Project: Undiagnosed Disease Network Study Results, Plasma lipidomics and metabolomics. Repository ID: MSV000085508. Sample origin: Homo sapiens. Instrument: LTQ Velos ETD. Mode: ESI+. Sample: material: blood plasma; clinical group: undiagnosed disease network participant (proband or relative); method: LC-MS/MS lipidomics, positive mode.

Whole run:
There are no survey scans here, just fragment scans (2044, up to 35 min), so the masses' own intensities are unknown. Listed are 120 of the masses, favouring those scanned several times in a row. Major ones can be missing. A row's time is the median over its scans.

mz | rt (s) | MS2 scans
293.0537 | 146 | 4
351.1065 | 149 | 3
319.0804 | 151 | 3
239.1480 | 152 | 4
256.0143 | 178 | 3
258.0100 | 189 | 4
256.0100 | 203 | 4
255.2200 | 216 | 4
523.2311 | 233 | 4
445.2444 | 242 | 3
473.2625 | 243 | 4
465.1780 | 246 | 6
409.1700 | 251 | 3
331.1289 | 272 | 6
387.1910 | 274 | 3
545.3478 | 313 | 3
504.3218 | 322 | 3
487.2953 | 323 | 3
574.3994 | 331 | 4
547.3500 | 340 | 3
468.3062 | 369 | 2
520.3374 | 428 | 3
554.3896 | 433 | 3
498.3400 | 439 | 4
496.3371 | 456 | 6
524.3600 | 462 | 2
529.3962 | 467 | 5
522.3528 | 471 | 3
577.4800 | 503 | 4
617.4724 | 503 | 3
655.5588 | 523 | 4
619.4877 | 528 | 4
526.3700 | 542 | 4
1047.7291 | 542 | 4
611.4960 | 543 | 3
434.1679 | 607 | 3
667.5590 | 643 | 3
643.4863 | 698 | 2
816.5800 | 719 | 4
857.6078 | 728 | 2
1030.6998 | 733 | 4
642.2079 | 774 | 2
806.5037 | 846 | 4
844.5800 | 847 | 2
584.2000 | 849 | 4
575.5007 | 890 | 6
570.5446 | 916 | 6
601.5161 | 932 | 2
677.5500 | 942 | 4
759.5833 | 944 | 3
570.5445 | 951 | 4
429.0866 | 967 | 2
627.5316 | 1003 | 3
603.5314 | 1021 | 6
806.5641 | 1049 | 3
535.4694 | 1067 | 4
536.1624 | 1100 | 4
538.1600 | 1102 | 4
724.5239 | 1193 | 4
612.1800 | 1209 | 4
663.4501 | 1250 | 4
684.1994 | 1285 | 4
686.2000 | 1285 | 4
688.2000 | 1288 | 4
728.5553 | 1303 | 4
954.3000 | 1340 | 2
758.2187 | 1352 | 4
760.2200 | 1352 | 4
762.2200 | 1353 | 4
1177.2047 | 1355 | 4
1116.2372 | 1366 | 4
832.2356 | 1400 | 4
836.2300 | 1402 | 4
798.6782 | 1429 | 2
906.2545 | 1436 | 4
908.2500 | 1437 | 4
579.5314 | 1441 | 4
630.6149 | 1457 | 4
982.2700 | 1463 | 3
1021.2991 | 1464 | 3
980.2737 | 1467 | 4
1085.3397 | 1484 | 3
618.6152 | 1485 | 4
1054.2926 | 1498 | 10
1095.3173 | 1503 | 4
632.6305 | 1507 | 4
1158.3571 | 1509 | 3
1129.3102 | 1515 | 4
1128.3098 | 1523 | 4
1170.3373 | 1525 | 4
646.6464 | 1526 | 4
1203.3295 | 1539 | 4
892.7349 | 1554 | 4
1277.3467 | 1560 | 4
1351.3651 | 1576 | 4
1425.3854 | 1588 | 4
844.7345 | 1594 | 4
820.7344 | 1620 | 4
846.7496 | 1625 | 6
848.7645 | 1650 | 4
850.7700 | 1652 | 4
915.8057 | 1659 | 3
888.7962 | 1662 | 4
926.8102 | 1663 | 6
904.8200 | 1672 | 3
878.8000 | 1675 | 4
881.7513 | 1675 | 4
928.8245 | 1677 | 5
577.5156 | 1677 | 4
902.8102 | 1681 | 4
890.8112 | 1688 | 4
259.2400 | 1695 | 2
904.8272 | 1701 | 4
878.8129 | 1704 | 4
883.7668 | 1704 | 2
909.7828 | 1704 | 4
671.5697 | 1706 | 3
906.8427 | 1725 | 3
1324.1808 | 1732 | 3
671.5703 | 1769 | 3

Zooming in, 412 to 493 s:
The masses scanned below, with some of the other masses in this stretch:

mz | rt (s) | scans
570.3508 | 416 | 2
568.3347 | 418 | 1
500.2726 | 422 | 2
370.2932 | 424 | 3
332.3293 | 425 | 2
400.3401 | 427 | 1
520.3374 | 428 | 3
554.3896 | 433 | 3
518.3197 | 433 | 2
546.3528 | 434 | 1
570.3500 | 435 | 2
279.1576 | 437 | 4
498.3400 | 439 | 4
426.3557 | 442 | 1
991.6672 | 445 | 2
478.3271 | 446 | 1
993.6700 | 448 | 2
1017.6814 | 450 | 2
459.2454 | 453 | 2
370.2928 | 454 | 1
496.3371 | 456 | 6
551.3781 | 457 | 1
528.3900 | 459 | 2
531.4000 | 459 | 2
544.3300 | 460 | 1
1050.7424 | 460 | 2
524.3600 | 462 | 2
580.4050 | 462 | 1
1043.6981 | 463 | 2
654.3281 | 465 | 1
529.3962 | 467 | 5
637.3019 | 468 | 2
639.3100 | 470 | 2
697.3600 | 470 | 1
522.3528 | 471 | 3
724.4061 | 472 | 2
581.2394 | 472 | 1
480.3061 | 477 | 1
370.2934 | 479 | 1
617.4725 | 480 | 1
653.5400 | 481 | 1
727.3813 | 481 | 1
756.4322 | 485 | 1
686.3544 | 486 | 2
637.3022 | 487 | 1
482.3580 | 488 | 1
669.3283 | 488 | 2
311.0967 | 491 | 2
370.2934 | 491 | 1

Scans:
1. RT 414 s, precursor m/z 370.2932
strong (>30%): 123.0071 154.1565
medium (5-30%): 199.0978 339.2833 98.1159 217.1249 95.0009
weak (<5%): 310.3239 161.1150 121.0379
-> Tentative composition C21H40NO4+. (p = 0.63)

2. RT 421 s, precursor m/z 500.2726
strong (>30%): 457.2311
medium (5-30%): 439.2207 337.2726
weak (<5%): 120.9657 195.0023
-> Tentatively the lipid LPE 18:2 (C23H44NO7P, [M+Na]+). (p = 0.53).
Peak formulas, by exact mass:
  457.2311 C21H39NaO7P+ loss of C2H5N
  439.2207 C21H37NaO6P+ loss of C2H7NO
  337.2726 C21H37O3+

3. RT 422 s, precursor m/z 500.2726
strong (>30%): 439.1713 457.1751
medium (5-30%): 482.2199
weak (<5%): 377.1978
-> Composition C23H44NNaO7P+; not identified further. A better scan would help confirm this. Some main peaks are unassigned, so the spectrum may be mixed.

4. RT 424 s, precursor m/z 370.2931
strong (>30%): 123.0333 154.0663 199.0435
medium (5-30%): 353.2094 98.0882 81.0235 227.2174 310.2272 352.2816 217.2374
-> Tentative composition C21H40NO4+.

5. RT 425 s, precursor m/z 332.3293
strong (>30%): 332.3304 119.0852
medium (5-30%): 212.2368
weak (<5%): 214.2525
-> [M]+ of C23H42N; probably dodecyl-[(4-ethylphenyl)methyl]-dimethylazanium, CCCCCCCCCCCC[N+](C)(C)Cc1ccc(CC)cc1 or a near isomer. (p = 0.72). Class: Benzene and substituted derivatives.
Peak formulas, by exact mass:
  332.3304 C23H42N+ precursor
  214.2525 C14H32N+
  212.2368 C14H30N+
  119.0852 C9H11+

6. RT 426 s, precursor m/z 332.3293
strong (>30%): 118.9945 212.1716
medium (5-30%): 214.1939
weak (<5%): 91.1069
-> Composition C23H42N+; not identified further. A better scan would help confirm this. Some main peaks are unassigned, so the spectrum may be mixed.

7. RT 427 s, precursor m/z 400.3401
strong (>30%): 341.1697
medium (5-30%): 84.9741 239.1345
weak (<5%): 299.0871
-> Tentative composition C23H46NO4+. Some main peaks are unassigned, so the spectrum may be mixed.

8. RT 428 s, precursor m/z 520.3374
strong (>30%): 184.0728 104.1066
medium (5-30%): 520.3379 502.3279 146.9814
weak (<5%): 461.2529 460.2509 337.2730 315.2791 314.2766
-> C26H51NO7P+; most likely C26H50NO7P as [M+H]+. No structure assigned. (p = 0.96).
Peak formulas, by exact mass:
  520.3379 C26H51NO7P+ precursor
  502.3279 C26H49NO6P+ loss of H2O
  184.0728 C5H15NO4P+
  104.1066 C5H14NO+

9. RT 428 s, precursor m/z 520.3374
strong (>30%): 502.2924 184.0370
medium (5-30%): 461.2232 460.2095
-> Composition C26H51NO7P+; not identified further. A better scan would help confirm this. Some main peaks are unassigned, so the spectrum may be mixed.

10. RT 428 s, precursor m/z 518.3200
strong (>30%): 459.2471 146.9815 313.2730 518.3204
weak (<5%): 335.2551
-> Tentatively the lipid LPC 16:0 (C24H50NO7P, [M+Na]+). (p = 0.64).
Peak formulas, by exact mass:
  518.3204 C24H50NNaO7P+ precursor
  459.2471 C21H41NaO7P+ loss of C3H9N
  313.2730 C19H37O3+
  146.9815 C2H5NaO4P+

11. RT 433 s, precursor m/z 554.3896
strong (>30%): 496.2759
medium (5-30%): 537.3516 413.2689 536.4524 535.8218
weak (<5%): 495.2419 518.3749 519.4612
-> Tentative composition C26H57N3O7P+. A better scan would help confirm this. Some main peaks are unassigned, so the spectrum may be mixed.

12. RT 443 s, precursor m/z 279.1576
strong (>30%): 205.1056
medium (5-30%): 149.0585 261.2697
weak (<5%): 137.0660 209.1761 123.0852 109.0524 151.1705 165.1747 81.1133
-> Composition C16H23O4+; not identified further. A better scan would help confirm this. Some main peaks are unassigned, so the spectrum may be mixed.

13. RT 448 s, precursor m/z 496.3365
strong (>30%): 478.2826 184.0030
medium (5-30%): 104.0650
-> Tentative composition C24H51NO7P+. Some main peaks are unassigned, so the spectrum may be mixed.

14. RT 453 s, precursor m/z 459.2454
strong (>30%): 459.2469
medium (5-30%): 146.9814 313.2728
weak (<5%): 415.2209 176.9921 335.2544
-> Tentatively C=COP(=O)(O)OCC(O)COC(=O)CCCCCCCCCCCCCCC or a related isomer (C21H41O7P, [M+Na]+). (p = 0.51). Class: Glycerophospholipids.
Ranked candidates for C21H41O7P [M+Na]+:
  C=COP(=O)(O)OCC(O)COC(=O)CCCCCCCCCCCCCCC, p=25%
  CCCCCCCCCCCCCCCC(=O)OCC(O)COP1(=O)OCCO1 (in silico), p=10%
  something else, p=65%
Peak formulas, by exact mass:
  459.2469 C21H41NaO7P+ precursor
  415.2209 C19H37NaO6P+ loss of C2H4O
  313.2728 C19H37O3+
  146.9814 C2H5NaO4P+

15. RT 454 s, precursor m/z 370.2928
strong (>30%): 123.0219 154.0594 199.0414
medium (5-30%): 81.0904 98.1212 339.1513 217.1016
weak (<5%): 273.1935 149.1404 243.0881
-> Tentative composition C21H40NO4+.

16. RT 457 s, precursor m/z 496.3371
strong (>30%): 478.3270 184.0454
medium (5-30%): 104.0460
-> Tentative composition C24H51NO7P+. (p = 0.84).
Peak formulas, by exact mass:
  478.3270 C24H49NO6P+ loss of H2O

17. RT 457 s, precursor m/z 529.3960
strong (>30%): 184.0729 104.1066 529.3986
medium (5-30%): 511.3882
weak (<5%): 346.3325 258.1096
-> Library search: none. Tentative formulas, best first: C32H53N2O4+, score 0.78. The first would be C32H52N2O4 as [M+H]+. Assuming C32H53N2O4+: fragment formulas: 511.3882 C32H51N2O3+, 104.1066 C5H14NO+.

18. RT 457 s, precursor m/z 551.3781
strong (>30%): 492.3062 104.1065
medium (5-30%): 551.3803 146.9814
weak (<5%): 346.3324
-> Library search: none. No confident formula. Mass differences fit C3H9N to 492.3062. Fragments with one fitting formula: 104.1065 C5H14NO+.

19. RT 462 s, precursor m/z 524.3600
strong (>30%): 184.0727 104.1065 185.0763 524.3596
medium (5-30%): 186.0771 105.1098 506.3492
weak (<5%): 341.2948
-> Tentative composition C26H53NO7P+. What was isolated is the M+2 isotope of that ion. (p = 0.81)

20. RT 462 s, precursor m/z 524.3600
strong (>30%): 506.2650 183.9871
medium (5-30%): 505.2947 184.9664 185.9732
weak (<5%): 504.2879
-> Tentative composition C26H53NO7P+. What was isolated is the M+2 isotope of that ion.

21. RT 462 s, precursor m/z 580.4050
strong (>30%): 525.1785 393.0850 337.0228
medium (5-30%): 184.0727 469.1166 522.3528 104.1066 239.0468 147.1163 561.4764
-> Tentative composition C28H59N3O7P+. A better scan would help confirm this. Some main peaks are unassigned, so the spectrum may be mixed.

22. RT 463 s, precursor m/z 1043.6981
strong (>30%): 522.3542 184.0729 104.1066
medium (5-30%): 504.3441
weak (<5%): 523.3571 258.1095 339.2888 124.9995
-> Composition C52H105N2O14P2+; not identified further. (p = 0.99).
Peak formulas, by exact mass:
  184.0729 C5H15NO4P+
  104.1066 C5H14NO+

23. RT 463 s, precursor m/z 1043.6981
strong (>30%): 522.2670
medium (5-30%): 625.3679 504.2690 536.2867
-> Composition C52H105N2O14P2+; not identified further. A better scan would help confirm this. Some main peaks are unassigned, so the spectrum may be mixed.

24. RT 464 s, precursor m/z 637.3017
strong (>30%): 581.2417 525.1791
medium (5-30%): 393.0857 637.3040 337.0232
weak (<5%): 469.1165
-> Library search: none. Tentative formulas, best first: C29H49O15+, score 0.50. Mass differences fit C4H8 to 581.2417.

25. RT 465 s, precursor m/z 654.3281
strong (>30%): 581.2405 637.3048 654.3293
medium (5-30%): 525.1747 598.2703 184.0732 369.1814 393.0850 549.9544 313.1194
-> Tentative composition C33H54NO8P2+. (p = 0.58).
Ranked candidates for C33H50O8P2 [M+NH4]+:
  CC(C)(C)c1ccc(OP2(=O)OCC3(CO2)COP(=O)(Oc2ccc(C(C)(C)C)cc2C(C)(C)C)OC3)c(C(C)(C)C)c1, p=33%
  something else, p=67%
Peak formulas, by exact mass:
  654.3293 C33H54NO8P2+ precursor
  637.3048 C33H51O8P2+ loss of NH3
  581.2405 C29H43O8P2+ loss of C4H11N
  393.0850 C15H23O8P2+
  369.1814 C19H30O5P+
  313.1194 C15H22O5P+
  184.0732 C5H15NO4P+

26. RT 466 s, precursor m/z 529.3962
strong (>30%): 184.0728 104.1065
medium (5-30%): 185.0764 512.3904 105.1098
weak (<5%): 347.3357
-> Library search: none. Tentative formulas, best first: C25H58N2O7P+, score 0.08. Fragments with one fitting formula: 104.1065 C5H14NO+.

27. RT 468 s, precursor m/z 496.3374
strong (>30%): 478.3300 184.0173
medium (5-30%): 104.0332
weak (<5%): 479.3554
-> Composition C24H51NO7P+; not identified further. Possibly formed in the source.

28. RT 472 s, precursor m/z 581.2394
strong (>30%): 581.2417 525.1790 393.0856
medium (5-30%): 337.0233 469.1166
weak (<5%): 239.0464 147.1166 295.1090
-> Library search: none. Tentative formulas, best first: C29H43O8P2+, score 0.19. Mass differences fit C4H8 to 525.1790. Fragments with one fitting formula: 147.1166 C11H15+.

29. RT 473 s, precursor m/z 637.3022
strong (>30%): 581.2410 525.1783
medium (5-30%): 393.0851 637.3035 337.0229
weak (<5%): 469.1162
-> Tentative composition C33H51O8P2+. Another ion of the same compound would help confirm this. (p = 0.68).
Peak formulas, by exact mass:
  637.3035 C33H51O8P2+ precursor
  581.2410 C29H43O8P2+ loss of C4H8
  525.1783 C25H35O8P2+
  469.1162 C21H27O8P2+
  393.0851 C15H23O8P2+
  337.0229 C11H15O8P2+

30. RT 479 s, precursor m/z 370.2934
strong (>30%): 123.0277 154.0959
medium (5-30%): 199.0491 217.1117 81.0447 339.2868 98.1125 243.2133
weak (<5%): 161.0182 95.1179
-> Tentative composition C21H40NO4+. A better scan would help confirm this. Some main peaks are unassigned, so the spectrum may be mixed.

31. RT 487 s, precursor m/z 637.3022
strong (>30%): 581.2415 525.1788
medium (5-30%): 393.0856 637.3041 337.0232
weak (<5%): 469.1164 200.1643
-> Tentative composition C33H51O8P2+. Another ion of the same compound would help confirm this. (p = 0.64).
Peak formulas, by exact mass:
  637.3041 C33H51O8P2+ precursor
  581.2415 C29H43O8P2+ loss of C4H8
  525.1788 C25H35O8P2+
  393.0856 C15H23O8P2+
  337.0232 C11H15O8P2+

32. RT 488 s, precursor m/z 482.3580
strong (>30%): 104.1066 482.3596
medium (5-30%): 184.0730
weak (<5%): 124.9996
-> Likely the lipid LPC O-16:0 (C24H52NO6P, [M+H]+). (p = 0.84).
Peak formulas, by exact mass:
  482.3596 C24H53NO6P+ precursor
  184.0730 C5H15NO4P+
  124.9996 C2H6O4P+
  104.1066 C5H14NO+

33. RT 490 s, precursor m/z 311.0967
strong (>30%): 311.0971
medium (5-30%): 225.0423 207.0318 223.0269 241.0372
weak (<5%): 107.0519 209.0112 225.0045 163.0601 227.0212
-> Likely siloxane background ion. (p = 0.95)

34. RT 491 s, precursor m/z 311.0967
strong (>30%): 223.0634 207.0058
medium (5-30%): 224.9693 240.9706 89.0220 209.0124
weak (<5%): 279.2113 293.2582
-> Likely siloxane background ion. A better scan would help confirm this. (p = 0.93)

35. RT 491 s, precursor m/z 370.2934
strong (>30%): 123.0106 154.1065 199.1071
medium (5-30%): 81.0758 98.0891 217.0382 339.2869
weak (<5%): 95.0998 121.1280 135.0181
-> Tentative composition C21H40NO4+. A better scan would help confirm this. Some main peaks are unassigned, so the spectrum may be mixed.

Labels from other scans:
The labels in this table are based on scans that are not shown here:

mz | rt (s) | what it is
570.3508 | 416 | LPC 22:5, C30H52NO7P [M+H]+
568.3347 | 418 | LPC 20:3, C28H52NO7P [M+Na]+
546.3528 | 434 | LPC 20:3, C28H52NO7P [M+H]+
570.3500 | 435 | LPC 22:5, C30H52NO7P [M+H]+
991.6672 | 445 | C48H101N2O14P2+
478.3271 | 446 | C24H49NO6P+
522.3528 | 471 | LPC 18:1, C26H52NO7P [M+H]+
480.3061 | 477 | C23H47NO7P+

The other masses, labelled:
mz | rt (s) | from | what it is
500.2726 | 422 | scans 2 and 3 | tentatively LPE 18:2, C23H44NO7P [M+Na]+
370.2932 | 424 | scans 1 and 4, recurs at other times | tentatively C21H40NO4+ (perhaps background, or a peak's tail)
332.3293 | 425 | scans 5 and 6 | likely dodecyl-[(4-ethylphenyl)methyl]-dimethylazanium or an isomer, C23H42N [M]+, usually a lab contaminant
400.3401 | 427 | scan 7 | tentatively C23H46NO4+ (the spectrum may be mixed)
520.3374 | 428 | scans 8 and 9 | probably C26H50NO7P [M+H]+
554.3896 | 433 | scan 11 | tentatively C26H57N3O7P+ (the spectrum may be mixed)
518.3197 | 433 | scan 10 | tentatively LPC 16:0, C24H50NO7P [M+Na]+
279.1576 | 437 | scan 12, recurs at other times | probably C16H23O4+ (the spectrum may be mixed) (perhaps background, or a peak's tail)
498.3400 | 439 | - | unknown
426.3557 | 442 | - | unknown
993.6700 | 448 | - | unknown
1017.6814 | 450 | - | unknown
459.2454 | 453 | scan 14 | tentatively C=COP(=O)(O)OCC(O)COC(=O)CCCCCCCCCCCCCCC or an isomer, C21H41O7P [M+Na]+
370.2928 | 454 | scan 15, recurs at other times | tentatively C21H40NO4+ (perhaps background, or a peak's tail)
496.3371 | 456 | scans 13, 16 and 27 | tentatively C24H51NO7P+ (the spectrum may be mixed)
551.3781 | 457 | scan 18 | unknown
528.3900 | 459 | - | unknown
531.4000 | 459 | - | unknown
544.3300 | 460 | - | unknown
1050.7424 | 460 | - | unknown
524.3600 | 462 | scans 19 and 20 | perhaps an isotope peak of C26H53NO7P+
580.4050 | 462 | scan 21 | tentatively C28H59N3O7P+ (the spectrum may be mixed)
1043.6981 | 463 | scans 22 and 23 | C52H105N2O14P2+
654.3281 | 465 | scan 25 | tentatively C33H54NO8P2+
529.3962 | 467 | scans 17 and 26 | unknown
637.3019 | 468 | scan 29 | tentatively C33H51O8P2+
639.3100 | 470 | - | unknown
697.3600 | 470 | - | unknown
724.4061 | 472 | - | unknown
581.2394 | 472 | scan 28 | unknown
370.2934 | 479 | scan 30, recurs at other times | tentatively C21H40NO4+ (the spectrum may be mixed) (perhaps background, or a peak's tail)
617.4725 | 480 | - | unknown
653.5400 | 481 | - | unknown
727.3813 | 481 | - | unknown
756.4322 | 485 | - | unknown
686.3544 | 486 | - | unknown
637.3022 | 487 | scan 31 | tentatively C33H51O8P2+
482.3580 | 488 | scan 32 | likely LPC O-16:0, C24H52NO6P [M+H]+
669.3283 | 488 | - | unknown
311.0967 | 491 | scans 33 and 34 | probably a siloxane background ion
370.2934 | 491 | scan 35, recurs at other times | tentatively C21H40NO4+ (the spectrum may be mixed) (perhaps background, or a peak's tail)